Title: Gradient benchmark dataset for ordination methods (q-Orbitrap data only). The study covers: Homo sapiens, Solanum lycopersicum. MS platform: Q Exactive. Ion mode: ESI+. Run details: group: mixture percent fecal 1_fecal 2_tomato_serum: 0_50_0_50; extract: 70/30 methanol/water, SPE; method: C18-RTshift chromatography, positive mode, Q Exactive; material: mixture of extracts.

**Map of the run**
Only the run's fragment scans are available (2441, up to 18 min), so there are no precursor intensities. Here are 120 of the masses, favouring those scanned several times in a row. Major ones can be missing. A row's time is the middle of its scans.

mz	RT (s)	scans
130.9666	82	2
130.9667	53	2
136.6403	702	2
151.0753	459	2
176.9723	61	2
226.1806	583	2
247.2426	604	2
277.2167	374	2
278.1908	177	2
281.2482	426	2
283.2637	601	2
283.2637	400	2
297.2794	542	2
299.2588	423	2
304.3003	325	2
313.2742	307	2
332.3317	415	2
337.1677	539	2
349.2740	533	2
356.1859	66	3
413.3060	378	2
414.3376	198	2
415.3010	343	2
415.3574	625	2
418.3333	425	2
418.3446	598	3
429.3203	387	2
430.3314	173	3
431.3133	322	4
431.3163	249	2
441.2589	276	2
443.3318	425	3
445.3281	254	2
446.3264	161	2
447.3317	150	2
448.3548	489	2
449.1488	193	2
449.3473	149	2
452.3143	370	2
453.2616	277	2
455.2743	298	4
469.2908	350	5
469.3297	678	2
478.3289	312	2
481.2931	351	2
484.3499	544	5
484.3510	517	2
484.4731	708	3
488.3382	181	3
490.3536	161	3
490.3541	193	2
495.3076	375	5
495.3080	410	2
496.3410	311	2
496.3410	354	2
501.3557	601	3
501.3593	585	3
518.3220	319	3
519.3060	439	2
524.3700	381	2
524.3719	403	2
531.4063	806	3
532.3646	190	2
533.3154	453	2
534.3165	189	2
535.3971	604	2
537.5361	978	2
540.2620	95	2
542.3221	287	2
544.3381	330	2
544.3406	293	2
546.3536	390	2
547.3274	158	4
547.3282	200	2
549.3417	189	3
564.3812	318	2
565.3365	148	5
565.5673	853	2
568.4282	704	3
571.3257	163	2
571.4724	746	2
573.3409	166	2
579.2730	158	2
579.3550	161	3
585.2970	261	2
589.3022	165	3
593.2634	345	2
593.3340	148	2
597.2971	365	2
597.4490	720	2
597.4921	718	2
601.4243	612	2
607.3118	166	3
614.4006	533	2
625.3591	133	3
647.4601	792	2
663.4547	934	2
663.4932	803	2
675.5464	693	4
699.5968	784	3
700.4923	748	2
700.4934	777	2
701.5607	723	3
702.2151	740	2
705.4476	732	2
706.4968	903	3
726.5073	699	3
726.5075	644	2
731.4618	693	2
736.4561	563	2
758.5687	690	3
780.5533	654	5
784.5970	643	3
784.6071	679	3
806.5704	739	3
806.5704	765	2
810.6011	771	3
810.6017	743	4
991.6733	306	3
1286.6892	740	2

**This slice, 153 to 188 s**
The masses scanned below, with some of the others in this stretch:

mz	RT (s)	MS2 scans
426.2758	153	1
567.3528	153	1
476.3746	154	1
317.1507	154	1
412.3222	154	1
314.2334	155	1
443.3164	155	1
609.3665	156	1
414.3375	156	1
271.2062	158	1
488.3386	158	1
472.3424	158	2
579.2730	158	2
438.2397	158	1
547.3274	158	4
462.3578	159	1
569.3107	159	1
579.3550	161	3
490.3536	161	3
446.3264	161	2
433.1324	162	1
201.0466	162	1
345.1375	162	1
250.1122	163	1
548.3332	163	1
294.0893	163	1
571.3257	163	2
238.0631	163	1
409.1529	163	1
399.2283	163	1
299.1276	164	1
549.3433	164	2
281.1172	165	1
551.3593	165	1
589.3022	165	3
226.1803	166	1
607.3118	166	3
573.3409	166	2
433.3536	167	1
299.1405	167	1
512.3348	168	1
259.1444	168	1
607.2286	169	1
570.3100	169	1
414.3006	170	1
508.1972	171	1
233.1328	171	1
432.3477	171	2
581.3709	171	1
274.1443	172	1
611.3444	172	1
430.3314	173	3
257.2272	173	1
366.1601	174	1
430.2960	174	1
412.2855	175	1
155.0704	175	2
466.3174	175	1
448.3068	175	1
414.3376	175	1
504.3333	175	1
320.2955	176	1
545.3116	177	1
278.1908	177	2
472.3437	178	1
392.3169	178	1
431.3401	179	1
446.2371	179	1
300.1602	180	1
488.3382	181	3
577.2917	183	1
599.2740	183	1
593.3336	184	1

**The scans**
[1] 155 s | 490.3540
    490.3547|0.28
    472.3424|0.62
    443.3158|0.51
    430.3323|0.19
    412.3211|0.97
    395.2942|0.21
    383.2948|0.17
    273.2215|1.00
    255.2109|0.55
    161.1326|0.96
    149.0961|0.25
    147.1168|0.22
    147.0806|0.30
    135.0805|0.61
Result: Composition C29H48NO5+; not identified further. Confidence 0.97.

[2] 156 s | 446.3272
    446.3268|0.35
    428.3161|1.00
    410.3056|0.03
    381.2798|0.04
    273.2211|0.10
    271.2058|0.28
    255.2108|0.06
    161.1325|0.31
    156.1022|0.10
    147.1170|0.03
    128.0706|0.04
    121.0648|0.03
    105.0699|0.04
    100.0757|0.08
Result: Composition C27H44NO4+; not identified further. Confidence 1.00.

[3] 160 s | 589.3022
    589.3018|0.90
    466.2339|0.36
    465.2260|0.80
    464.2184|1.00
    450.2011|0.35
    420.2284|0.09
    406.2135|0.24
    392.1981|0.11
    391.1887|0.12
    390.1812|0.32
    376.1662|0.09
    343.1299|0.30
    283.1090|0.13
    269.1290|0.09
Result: Likely formula C33H40N4O6 ([M+H]+, ion C33H41N4O6+). Confidence 0.93.
Possible structures for C33H40N4O6 [M+H]+ (probability): CCC1=C(C)C(=CC2=NC(=Cc3[nH]c(CC4NC(=O)C(C)=C4CC)c(C)c3CCC(=O)O)C(CCC(=O)O)=C2C)NC1=O (in silico), p=0.14; not listed, p=0.86

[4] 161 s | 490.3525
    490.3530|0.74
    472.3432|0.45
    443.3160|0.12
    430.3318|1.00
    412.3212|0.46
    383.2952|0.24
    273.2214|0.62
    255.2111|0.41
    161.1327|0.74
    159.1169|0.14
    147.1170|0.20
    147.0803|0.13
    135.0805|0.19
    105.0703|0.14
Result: Composition C29H48NO5+; not identified further. Confidence 1.00.

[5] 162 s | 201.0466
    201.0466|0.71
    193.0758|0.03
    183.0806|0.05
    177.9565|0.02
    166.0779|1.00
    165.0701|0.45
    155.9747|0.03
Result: Composition C13H10Cl+; not identified further. Confidence 1.00. Likely class: Benzene and substituted derivatives.

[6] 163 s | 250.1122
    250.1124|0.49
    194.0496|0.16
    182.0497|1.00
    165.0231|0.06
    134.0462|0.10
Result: Likely formula C11H15N5S ([M+H]+, ion C11H16N5S+). Confidence 0.97.
Possible structures for C11H15N5S [M+H]+ (probability): N-(3-methylbut-2-enyl)-2-methylsulfanyl-7H-purin-6-amine, CSc1nc(NCC=C(C)C)c2[nH]cnc2n1, p=0.19; not listed, p=0.81

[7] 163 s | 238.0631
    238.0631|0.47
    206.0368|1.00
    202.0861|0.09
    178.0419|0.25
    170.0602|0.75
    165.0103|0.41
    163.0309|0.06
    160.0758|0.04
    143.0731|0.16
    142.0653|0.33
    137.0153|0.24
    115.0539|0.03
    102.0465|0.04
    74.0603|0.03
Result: Likely formula C12H12ClNO2 ([M+H]+, ion C12H13ClNO2+). Confidence 0.97.

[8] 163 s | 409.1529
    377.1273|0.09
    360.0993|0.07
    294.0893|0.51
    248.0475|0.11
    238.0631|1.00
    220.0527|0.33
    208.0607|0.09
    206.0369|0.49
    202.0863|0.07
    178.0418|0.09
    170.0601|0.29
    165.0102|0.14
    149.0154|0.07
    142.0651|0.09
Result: Level 2: amlodipine | C20H25ClN2O5 | [M+H]+ | CCOC(=O)C1=C(COCCN)NC(C)=C(C(=O)OC)C1c1ccccc1Cl

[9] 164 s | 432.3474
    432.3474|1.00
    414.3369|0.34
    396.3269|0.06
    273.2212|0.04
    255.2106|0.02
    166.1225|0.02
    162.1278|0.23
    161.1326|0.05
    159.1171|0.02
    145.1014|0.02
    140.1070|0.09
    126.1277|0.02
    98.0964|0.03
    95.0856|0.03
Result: Likely formula C27H45NO3 ([M+H]+, ion C27H46NO3+). Confidence 0.98.

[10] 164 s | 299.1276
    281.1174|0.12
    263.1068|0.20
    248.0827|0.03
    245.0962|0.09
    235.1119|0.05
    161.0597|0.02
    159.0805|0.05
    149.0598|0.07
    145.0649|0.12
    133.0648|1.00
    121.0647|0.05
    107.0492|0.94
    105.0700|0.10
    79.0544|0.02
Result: Enterolactone, C18H18O4, [M+H]+, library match (level 2). SMILES O=C1OCC(Cc2cccc(O)c2)C1Cc1cccc(O)c1 Stereochemistry is not determined.

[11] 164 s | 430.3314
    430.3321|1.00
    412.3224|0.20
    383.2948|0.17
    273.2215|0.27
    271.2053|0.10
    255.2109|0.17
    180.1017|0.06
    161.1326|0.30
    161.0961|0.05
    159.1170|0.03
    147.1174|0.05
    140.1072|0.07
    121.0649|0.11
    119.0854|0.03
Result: Tentative composition C27H44NO3+. Confidence 0.74.

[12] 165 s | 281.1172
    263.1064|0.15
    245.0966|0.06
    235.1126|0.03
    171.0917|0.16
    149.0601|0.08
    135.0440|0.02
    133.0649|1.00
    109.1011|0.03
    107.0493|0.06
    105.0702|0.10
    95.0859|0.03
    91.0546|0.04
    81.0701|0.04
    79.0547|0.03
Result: Elutes with scan 10, and the two masses fit one molecule, C18H18O4, as [M+H]+ there and [M+H-H2O]+ here. The ion is then C18H17O3+.

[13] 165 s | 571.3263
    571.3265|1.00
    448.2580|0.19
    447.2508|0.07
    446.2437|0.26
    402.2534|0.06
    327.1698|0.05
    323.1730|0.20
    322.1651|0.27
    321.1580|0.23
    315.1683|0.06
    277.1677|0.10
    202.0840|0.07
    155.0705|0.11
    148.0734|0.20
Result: Tentative composition C32H44N4NaO4+. Confidence 0.66.

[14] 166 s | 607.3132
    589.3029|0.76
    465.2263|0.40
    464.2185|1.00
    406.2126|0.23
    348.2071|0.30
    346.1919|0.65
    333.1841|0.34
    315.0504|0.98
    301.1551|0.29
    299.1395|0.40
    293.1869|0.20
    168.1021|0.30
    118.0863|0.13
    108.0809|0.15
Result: Precursor loses H2O to 589.3029. Likely formula C33H42N4O7 ([M+H]+, ion C33H43N4O7+). Confidence 0.78.

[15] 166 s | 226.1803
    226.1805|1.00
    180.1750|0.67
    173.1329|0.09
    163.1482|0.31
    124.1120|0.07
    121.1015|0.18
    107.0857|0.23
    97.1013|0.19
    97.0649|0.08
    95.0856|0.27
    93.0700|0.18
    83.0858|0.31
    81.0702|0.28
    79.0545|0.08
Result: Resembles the [M+H-H2O]+ spectrum of Brassylic acid (O=C(O)CCCCCCCCCCCC(=O)O, m/z 227.1642); the precursor differs by +HN -O. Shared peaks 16, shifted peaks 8. That gives C13H24NO2+. Treat the relationship as a lead only.

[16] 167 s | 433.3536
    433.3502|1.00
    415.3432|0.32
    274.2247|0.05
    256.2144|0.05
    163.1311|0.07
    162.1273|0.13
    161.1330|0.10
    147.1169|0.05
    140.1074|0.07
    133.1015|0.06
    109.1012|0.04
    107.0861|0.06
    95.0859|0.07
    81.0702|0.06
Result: Precursor loses H2O to 415.3432. Small ions: 161.1330 C12H17+, 140.1074 C8H14NO+, 133.1015 C10H13+, 95.0859 C7H11+, 81.0702 C6H9+. No formula scored well. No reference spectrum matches.

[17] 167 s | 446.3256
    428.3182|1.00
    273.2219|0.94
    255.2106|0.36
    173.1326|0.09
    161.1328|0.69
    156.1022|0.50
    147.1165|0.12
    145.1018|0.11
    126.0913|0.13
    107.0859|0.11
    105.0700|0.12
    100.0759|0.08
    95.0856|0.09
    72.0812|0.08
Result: Composition C27H44NO4+; not identified further. Confidence 1.00. Likely class: Steroids and steroid derivatives.

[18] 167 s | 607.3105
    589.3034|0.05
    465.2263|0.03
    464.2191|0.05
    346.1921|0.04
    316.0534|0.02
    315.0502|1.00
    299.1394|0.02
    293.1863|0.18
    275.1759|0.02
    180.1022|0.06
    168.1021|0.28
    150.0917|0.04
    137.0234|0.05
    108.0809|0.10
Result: Small ions: 108.0809 C7H10N+. No formula scored well. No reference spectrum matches.

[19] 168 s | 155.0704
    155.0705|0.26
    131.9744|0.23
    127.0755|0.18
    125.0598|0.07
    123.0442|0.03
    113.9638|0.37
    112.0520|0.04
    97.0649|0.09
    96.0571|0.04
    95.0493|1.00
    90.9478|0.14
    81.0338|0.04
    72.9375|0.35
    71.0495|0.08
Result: Composition C8H11O3+; not identified further. Confidence 1.00.

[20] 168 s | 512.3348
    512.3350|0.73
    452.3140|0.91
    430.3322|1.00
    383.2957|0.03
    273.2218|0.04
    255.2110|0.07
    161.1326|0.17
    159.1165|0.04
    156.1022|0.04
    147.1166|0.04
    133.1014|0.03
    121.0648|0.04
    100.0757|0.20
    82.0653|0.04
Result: Likely formula C29H47NO5 ([M+Na]+, ion C29H47NNaO5+). Confidence 0.95.
Possible structures for C29H47NO5 [M+Na]+ (probability): CC(=O)OC1CC(CO)CNC12OC1CC3C4CCC5CC(O)CCC5(C)C4CCC3(C)C1C2C (in silico), p=0.15; CC(=O)OC1CCC2(C)C(CCC3C2CCC2(C)C3CC3OC4(NCC(CO)CC4O)C(C)C32)C1 (in silico), p=0.06; not listed, p=0.79

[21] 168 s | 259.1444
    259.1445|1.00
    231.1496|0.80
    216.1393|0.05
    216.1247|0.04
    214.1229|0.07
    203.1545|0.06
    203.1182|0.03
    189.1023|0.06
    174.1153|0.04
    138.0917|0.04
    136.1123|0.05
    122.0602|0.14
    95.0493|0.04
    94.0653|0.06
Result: Composition C15H19N2O2+; not identified further. Confidence 1.00.

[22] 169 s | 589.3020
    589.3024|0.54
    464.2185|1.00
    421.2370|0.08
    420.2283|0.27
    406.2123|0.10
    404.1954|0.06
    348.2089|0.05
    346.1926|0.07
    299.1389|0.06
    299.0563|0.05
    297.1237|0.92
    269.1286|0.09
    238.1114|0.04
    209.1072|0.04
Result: Appears at about the same time as scan 14, and together they fit one molecule, C33H42N4O7, as [M+H]+ there and [M+H-H2O]+ here. The ion is then C33H41N4O6+.

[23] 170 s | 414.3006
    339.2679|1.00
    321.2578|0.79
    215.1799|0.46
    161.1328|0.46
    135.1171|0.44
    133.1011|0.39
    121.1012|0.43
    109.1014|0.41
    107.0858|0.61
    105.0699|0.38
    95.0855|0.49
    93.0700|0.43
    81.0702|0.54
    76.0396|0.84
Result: Glycoursodeoxycholic acid, C26H43NO5, [M+H-2H2O]+, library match (level 2). SMILES CC(CCC(=O)NCC(=O)O)C1CCC2C3C(O)CC4CC(O)CCC4(C)C3CCC12C The isomer glycodeoxycholic acid (CC(CCC(=O)NCC(=O)O)C1CCC2C3CCC4CC(O)CCC4(C)C3CC(O)C12C) fits about as well.

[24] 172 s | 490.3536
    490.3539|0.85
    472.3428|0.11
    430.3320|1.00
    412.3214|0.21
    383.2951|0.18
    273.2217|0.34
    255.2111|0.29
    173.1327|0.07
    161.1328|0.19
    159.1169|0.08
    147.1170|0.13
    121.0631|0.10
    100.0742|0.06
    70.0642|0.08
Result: Composition C29H48NO5+; not identified further. Confidence 1.00.

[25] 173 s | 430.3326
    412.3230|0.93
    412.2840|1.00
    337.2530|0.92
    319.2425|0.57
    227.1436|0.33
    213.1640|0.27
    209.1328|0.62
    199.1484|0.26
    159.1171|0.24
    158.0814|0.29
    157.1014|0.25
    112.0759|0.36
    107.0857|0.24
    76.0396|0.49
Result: Precursor loses H2O to 412.3230. Tentative composition C27H44NO3+. Confidence 0.53.

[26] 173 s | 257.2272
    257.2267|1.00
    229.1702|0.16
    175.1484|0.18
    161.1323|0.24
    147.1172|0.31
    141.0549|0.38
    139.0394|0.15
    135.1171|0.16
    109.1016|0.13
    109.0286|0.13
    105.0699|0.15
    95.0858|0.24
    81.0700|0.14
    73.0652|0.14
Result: Tentative composition C19H29+. Confidence 0.79.
Possible structures for C19H28 [M+H]+ (probability): CC12CC=CCC1C1CC=C3CCCCC3C1CC2, p=0.04; CC12CC=C3C(CCC4CCC=CC34C)C1CCC2, p=0.04; CC12CC=C3C(CCC4CC=CCC34C)C1CCC2, p=0.03; not listed, p=0.89

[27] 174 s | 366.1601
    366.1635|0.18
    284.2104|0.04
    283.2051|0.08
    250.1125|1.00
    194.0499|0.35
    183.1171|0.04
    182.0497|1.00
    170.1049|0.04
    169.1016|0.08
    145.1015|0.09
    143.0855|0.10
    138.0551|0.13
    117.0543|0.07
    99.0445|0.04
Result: Likely formula C16H23N5O3S ([M+H]+, ion C16H24N5O3S+). Confidence 0.91.
Possible structures for C16H23N5O3S [M+H]+ (probability): CSc1nc(NCC=C(C)C)c2ncn(C3CC(O)C(CO)O3)c2n1 (in silico), p=0.19; not listed, p=0.81

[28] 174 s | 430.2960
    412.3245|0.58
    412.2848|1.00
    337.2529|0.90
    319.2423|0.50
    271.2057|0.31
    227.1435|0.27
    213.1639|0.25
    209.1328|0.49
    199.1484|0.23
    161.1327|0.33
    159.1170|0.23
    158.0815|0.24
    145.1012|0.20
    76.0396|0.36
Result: Composition C26H40NO4+; not identified further. Confidence 1.00. Likely class: Steroids and steroid derivatives.

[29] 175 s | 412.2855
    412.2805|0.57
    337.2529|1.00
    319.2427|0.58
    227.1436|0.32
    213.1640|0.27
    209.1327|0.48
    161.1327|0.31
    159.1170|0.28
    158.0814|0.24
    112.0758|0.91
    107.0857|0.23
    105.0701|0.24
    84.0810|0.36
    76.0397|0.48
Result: Composition C26H38NO3+; not identified further. Confidence 0.99.

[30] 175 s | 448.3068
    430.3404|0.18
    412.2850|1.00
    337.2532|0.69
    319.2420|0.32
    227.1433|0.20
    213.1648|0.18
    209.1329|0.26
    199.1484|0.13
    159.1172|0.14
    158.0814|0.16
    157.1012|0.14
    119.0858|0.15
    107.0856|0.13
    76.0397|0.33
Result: C26H43NO6, seen as [M+H-H2O]+. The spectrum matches glycocholic acid, CC(CCC(=O)NCC(=O)O)C1CCC2C3C(O)CC4CC(O)CCC4(C)C3CC(O)C12C (MSI level 2). Isomers are not excluded.

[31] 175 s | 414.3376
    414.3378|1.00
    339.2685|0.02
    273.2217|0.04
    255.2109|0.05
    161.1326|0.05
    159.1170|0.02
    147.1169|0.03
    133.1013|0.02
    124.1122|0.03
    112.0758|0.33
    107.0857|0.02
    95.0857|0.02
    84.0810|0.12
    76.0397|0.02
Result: Appears at about the same time as scan 9, and together they fit one molecule, C27H45NO3, as [M+H]+ there and [M+H-H2O]+ here. The ion is then C27H44NO2+.

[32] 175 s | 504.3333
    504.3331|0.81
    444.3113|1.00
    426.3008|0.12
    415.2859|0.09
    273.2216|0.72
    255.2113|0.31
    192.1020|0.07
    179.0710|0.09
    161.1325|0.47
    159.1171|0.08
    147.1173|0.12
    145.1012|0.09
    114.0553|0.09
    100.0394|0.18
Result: Likely formula C29H45NO6 ([M+H]+, ion C29H46NO6+). Confidence 0.94. Likely class: Steroids and steroid derivatives.
Possible structures for C29H45NO6 [M+H]+ (probability): CC(=O)OC1CC(C(=O)O)CNC12OC1CC3C4CCC5CC(O)CCC5(C)C4CCC3(C)C1C2C (in silico), p=0.11; not listed, p=0.89

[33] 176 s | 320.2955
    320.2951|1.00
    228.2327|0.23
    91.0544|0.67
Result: Likely formula C21H38NO ([M]+, ion C21H38NO+). Confidence 0.92.

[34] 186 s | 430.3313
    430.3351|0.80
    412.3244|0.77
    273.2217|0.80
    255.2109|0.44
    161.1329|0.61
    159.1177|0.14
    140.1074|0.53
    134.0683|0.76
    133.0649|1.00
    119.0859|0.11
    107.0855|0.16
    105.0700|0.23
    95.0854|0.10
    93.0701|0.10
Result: Small ions: 161.1329 C12H17+, 140.1074 C8H14NO+, 119.0859 C9H11+, 107.0855 C8H11+, 105.0700 C8H9+. No formula scored well. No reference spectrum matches.

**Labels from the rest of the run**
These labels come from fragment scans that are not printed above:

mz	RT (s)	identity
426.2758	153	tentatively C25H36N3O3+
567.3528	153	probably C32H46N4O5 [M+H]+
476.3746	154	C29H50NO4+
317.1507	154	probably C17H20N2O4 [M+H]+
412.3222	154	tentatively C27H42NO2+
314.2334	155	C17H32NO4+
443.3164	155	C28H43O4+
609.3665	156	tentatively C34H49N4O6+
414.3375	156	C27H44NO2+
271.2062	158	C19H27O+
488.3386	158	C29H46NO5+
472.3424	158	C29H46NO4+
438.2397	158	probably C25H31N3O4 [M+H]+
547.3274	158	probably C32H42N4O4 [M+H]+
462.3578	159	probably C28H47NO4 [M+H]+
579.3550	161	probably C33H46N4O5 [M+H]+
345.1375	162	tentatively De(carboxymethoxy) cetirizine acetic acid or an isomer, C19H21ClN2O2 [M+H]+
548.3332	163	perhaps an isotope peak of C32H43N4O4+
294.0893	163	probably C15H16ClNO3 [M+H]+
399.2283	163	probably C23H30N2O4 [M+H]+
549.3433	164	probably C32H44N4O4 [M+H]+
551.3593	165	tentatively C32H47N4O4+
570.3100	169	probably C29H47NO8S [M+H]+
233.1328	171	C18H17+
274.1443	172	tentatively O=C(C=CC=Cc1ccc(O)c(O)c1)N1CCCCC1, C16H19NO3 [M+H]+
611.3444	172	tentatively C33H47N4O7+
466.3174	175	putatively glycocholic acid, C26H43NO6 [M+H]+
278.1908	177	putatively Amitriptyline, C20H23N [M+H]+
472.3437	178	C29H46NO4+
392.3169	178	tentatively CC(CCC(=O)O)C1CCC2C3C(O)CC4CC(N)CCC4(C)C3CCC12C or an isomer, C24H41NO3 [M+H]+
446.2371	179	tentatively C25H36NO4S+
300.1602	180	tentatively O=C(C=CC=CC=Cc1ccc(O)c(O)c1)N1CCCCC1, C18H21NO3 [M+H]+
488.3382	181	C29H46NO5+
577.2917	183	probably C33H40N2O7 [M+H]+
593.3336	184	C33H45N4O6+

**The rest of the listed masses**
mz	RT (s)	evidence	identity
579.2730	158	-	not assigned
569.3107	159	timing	probably [M+Na]+ of the molecule that gives 547.3274 (C32H42N4O4)
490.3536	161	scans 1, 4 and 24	C29H48NO5+
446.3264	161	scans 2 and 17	C27H44NO4+
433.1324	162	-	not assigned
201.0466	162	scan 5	C13H10Cl+
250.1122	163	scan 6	probably C11H15N5S [M+H]+
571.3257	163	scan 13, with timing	probably [M+Na]+ of the molecule that gives 549.3433 (C32H44N4O4)
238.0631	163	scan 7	probably C12H12ClNO2 [M+H]+
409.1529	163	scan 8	putatively amlodipine, C20H25ClN2O5 [M+H]+
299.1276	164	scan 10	putatively Enterolactone, C18H18O4 [M+H]+
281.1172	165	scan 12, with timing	probably [M+H-H2O]+ of the molecule that gives 299.1276 (putatively Enterolactone)
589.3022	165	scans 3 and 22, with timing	probably [M+H-H2O]+ of the molecule that gives 607.3118 (C33H42N4O7)
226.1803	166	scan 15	C13H24NO2+
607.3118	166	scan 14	probably C33H42N4O7 [M+H]+
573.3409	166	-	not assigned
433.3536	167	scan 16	not assigned
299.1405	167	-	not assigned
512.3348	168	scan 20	probably C29H47NO5 [M+Na]+
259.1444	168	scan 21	C15H19N2O2+
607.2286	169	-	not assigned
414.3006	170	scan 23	putatively Glycoursodeoxycholic acid or an isomer, C26H43NO5 [M+H-2H2O]+
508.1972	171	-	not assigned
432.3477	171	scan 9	probably C27H45NO3 [M+H]+
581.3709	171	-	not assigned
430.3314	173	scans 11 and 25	tentatively C27H44NO3+
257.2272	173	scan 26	tentatively C19H29+
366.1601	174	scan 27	probably C16H23N5O3S [M+H]+
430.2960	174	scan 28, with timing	probably [M+H-2H2O]+ of the molecule that gives 466.3174 (putatively glycocholic acid)
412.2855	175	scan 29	C26H38NO3+
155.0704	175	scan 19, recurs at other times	C8H11O3+ (perhaps background, or a peak's tail)
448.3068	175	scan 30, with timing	probably [M+H-H2O]+ of the molecule that gives 466.3174 (putatively glycocholic acid)
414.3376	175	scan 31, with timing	probably [M+H-H2O]+ of the molecule that gives 432.3477 (C27H45NO3)
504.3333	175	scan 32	probably C29H45NO6 [M+H]+
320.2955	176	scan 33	probably C21H38NO [M]+
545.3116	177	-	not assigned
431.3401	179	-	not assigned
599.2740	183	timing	probably [M+Na]+ of the molecule that gives 577.2917 (C33H40N2O7)

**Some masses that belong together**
- At 158 s, 2 masses probably come from one molecule, C32H42N4O4: 547.3274 [M+H]+ and 569.3107 [M+Na]+.
- At 164 s, 2 masses probably come from one molecule, putatively Enterolactone (C18H18O4): 299.1276 [M+H]+ and 281.1172 [M+H-H2O]+.
- At 164 s, 2 masses probably come from one molecule, C32H44N4O4: 549.3433 [M+H]+ and 571.3257 [M+Na]+.
- At 166 s, 2 masses probably come from one molecule, C33H42N4O7: 607.3118 [M+H]+ and 589.3022 [M+H-H2O]+.
- At 171 s, 2 masses probably come from one molecule, C27H45NO3: 432.3477 [M+H]+ and 414.3376 [M+H-H2O]+.
- At 175 s, 3 masses probably come from one molecule, putatively glycocholic acid (C26H43NO6): 466.3174 [M+H]+, 448.3068 [M+H-H2O]+ and 430.2960 [M+H-2H2O]+.
- At 183 s, 2 masses probably come from one molecule, C33H40N2O7: 577.2917 [M+H]+ and 599.2740 [M+Na]+.